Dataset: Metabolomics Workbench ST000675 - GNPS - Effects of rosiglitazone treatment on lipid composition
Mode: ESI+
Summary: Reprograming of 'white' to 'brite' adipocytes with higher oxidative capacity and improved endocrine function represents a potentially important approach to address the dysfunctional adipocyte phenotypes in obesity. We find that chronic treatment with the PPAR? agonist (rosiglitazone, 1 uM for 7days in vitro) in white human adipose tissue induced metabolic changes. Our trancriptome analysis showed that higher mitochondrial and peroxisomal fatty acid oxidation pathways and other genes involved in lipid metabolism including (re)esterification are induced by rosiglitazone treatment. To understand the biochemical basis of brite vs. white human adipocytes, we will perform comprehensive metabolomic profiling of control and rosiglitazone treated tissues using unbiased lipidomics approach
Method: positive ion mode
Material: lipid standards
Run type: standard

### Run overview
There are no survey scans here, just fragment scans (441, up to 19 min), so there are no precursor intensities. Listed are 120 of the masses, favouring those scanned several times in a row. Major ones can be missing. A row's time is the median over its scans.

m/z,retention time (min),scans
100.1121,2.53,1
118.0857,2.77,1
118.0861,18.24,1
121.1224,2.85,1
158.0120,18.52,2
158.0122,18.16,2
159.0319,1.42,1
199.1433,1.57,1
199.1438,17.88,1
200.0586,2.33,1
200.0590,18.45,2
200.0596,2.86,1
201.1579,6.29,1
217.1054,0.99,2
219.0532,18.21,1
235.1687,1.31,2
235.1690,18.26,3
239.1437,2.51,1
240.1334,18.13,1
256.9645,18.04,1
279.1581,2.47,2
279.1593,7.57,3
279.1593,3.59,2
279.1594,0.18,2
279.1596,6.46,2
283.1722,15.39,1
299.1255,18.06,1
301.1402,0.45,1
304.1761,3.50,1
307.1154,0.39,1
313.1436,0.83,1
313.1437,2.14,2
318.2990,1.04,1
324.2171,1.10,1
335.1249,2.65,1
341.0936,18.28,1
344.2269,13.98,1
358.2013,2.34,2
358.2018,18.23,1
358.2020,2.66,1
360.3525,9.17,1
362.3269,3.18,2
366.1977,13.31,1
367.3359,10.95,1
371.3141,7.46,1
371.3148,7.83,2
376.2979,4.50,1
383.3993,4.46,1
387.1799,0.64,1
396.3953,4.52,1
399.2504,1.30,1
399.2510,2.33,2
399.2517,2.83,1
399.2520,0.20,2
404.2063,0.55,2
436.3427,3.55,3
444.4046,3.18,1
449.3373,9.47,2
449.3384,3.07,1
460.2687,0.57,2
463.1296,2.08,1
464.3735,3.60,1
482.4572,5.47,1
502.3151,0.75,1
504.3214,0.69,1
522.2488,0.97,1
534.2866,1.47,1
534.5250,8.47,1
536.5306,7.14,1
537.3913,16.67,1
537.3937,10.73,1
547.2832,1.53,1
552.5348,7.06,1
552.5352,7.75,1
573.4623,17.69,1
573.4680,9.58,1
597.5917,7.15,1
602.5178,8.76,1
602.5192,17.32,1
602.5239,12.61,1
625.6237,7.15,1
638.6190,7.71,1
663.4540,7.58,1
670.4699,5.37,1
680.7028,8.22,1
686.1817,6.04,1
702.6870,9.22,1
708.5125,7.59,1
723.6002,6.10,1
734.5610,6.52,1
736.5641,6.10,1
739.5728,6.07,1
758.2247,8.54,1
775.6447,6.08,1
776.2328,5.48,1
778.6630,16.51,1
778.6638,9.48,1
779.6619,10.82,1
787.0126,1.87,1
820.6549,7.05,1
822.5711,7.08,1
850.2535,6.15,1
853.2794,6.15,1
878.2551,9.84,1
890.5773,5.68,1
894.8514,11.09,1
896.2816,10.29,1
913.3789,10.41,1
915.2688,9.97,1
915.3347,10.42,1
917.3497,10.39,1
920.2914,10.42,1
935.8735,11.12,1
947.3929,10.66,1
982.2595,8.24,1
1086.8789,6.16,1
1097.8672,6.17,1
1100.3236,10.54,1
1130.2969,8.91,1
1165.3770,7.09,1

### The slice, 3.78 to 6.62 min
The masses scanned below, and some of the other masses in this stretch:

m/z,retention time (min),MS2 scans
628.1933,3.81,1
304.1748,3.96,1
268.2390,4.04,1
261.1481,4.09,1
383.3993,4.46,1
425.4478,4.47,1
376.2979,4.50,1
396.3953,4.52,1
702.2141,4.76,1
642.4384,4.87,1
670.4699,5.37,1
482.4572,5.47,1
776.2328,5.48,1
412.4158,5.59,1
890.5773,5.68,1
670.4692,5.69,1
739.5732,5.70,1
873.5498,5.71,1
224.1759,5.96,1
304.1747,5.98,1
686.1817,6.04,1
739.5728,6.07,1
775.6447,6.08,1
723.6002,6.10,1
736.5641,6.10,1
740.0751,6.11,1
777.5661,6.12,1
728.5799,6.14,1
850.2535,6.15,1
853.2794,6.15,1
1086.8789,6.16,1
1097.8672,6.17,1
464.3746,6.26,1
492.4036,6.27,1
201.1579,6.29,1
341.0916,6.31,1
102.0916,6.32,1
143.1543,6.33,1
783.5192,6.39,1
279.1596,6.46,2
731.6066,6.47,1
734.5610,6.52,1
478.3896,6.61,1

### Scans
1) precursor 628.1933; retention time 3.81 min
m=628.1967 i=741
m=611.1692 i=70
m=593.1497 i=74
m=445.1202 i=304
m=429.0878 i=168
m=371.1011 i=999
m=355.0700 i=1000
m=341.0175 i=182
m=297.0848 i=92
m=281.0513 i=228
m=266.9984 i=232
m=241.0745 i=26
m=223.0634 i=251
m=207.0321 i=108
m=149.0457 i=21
Formula: undetermined. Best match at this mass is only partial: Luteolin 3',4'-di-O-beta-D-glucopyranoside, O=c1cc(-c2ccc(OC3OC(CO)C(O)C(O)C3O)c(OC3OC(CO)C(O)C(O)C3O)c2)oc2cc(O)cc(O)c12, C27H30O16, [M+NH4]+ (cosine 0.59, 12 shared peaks).

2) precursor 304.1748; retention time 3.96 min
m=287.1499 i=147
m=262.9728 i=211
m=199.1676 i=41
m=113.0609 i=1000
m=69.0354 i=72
Losses from the precursor: NH3 to 287.1499. Ranked ion formulas (unconfirmed): C14H26NO6+, score 0.88. Assuming C14H26NO6+: peaks explained: 287.1499 C14H23O6+, 199.1676 C12H23O2+, 113.0609 C6H9O2+. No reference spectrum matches.

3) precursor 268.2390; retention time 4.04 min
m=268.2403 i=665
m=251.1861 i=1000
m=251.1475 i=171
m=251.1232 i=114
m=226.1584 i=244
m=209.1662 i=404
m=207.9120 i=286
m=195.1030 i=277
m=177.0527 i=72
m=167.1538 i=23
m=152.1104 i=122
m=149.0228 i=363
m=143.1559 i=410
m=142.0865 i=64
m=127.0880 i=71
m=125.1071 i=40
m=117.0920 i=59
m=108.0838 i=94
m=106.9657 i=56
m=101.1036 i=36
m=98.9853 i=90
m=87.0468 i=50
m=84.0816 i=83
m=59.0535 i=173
Losses from the precursor: C3H9N to 209.1662. Fragments with one fitting formula: 143.1559 C8H19N2+, 127.0880 C6H11N2O+, 84.0816 C5H10N+. Formula: undetermined. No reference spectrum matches.

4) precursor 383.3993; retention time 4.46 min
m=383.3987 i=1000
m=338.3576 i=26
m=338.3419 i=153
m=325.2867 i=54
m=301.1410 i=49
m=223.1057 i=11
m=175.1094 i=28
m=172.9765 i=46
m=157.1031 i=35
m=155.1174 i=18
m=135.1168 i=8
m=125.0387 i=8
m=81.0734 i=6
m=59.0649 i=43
Ion formula probably C24H51N2O+. This scan alone may not settle the call.

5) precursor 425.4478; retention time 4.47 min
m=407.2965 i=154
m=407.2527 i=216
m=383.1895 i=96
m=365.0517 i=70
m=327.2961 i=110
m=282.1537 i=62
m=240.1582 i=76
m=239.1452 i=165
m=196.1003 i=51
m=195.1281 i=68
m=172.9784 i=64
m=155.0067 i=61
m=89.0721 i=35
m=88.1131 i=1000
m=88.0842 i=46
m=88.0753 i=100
Ion formula probably C27H57N2O+. This scan alone may not settle the call. Confidence 0.75.
Peak formulas, by exact mass: 88.0753 C4H10NO+; 88.1131 C5H14N+

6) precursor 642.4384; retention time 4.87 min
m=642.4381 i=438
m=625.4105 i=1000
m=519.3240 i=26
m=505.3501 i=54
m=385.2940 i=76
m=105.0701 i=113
Ion formula probably C38H60NO7+. Confidence 0.51.
Peak formulas, by exact mass: 105.0701 C8H9+; 385.2940 C22H41O5+; 505.3501 C30H49O6+ (C8H11NO lost); 625.4105 C38H57O7+ (NH3 lost); 642.4381 precursor
Structure candidates for C38H56O7 [M+NH4]+, most likely first: CCCCCCCCCCCCCCCC(=O)OCC(O)C1OC(c2ccc(C)cc2)OC2COC(c3ccc(C)cc3)OC21 (in silico): 0.10; not listed: 0.90

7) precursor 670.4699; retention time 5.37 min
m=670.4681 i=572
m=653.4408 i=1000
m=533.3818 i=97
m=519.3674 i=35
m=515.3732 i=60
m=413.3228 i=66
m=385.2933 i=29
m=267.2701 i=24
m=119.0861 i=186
Likely formula C40H60O7 ([M+NH4]+, ion C40H64NO7+). Confidence 0.79.
Peak formulas, by exact mass: 119.0861 C9H11+; 413.3228 C24H45O5+; 515.3732 C32H51O5+ (C8H13NO2 lost); 533.3818 C32H53O6+ (C8H11NO lost); 653.4408 C40H61O7+ (NH3 lost); 670.4681 precursor

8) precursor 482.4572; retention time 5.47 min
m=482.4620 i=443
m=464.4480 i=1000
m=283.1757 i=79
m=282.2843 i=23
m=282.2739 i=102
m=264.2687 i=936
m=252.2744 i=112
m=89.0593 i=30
A weak lead: Cer 30:1;O2, C30H59NO3, [M+H]+. Confidence 0.64.
Peak formulas, by exact mass: 264.2687 C18H34N+; 464.4480 C30H58NO2+ (H2O lost); 482.4620 precursor

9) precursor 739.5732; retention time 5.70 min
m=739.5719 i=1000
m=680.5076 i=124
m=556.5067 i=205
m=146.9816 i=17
Likely formula C40H81N2O6P ([M+Na]+, ion C40H81N2NaO6P+). Confidence 0.89.

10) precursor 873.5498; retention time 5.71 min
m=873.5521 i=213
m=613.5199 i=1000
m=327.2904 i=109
Likely formula C46H81O13P ([M+H]+, ion C46H82O13P+). Confidence 0.81.
Peak formulas, by exact mass: 327.2904 C20H39O3+; 613.5199 C40H69O4+; 873.5521 precursor

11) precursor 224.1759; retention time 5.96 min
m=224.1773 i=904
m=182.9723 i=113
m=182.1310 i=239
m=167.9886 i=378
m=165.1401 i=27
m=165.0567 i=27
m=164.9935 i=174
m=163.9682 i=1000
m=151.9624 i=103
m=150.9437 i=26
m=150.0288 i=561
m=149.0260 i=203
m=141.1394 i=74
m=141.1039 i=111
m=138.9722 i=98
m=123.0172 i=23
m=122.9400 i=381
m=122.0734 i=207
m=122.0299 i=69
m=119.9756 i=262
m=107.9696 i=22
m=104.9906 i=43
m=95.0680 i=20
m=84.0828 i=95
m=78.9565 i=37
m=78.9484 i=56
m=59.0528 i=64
Losses from the precursor: C3H6 to 182.1310. Fragments with one fitting formula: 141.1394 C8H17N2+, 141.1039 C7H13N2O+. Formula: undetermined. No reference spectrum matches.

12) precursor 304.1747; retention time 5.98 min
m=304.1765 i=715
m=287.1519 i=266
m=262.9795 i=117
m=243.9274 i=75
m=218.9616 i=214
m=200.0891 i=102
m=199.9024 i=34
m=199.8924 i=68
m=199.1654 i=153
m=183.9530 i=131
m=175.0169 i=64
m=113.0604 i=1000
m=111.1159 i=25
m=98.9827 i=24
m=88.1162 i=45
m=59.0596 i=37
Ranked ion formulas (unconfirmed): C14H26NO6+, score 0.47. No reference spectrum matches.

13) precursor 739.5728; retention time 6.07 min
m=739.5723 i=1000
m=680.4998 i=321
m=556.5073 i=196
Likely formula C40H81N2O6P ([M+Na]+, ion C40H81N2NaO6P+). Confidence 0.89.
Peak formulas, by exact mass: 680.4998 C37H72NNaO6P+ (C3H9N lost); 739.5723 precursor

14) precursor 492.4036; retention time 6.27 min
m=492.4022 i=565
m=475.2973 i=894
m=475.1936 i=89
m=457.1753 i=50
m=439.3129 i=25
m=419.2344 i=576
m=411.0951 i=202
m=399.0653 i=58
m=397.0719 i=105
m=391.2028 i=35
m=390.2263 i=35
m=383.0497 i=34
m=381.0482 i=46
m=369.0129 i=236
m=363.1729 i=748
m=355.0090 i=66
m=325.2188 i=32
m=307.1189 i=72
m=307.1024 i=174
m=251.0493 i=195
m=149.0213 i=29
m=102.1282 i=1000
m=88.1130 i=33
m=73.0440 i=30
Ion formula probably C30H54NO4+. The call may need more than this one scan. Some main peaks are unassigned, so the spectrum may be mixed.

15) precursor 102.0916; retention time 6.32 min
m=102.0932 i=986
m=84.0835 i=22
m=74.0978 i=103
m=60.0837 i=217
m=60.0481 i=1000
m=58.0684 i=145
Losses from the precursor: CO to 74.0978. Fragments with one fitting formula: 74.0978 C4H12N+. Formula: undetermined. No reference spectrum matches.

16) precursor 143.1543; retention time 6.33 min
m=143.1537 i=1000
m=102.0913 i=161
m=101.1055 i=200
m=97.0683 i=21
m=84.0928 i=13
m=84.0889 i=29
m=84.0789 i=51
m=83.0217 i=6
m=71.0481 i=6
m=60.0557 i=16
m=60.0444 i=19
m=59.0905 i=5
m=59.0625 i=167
Ion formula probably C8H19N2+. This scan alone may not settle the call.

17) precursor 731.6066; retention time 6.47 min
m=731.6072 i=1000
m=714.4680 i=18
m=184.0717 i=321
Ion formula probably C41H84N2O6P+. Confidence 0.88.
Peak formulas, by exact mass: 184.0717 C5H15NO4P+; 731.6072 precursor

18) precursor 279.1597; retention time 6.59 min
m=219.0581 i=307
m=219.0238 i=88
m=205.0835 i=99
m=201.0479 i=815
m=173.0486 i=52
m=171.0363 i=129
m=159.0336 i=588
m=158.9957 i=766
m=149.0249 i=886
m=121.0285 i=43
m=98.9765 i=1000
Reads as calcium adduct ion (CaC13H28O2Na+). Confidence 0.75.

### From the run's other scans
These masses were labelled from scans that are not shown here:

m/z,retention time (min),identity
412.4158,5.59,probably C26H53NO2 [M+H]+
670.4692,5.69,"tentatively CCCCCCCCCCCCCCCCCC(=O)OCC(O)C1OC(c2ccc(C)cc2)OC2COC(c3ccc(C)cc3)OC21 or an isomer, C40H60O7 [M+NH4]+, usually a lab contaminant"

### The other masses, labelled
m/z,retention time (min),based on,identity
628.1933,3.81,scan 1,unknown
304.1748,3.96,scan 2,unknown
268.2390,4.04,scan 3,unknown
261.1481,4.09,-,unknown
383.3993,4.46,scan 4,tentatively C24H51N2O+
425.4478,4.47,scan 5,tentatively C27H57N2O+
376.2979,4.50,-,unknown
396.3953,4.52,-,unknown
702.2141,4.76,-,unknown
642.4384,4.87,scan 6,tentatively C38H60NO7+
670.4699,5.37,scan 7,probably C40H60O7 [M+NH4]+
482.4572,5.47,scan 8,"tentatively Cer 30:1;O2, C30H59NO3 [M+H]+"
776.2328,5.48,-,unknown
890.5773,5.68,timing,probably [M+NH4]+ of the molecule that gives 873.5498 (C46H81O13P)
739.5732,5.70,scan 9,probably C40H81N2O6P [M+Na]+
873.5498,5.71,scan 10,probably C46H81O13P [M+H]+
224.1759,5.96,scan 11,unknown
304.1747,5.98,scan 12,unknown
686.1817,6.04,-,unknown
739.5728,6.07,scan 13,probably C40H81N2O6P [M+Na]+
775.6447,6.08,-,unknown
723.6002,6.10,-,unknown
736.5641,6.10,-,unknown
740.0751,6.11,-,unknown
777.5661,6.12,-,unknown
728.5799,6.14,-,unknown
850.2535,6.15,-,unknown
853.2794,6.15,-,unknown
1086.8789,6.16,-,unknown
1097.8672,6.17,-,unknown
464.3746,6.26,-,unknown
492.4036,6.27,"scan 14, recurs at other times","tentatively C30H54NO4+ (the spectrum may be mixed) (perhaps background, or a peak's tail)"
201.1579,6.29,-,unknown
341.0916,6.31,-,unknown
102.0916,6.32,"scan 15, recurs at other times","unknown (perhaps background, or a peak's tail)"
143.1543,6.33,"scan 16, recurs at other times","tentatively C8H19N2+ (perhaps background, or a peak's tail)"
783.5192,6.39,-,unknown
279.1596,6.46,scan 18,probably a calcium adduct ion
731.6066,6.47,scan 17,tentatively C41H84N2O6P+
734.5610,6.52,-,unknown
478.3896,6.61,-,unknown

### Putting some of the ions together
- At 5.71 min, 2 masses probably come from one molecule, C46H81O13P: 873.5498 [M+H]+ and 890.5773 [M+NH4]+.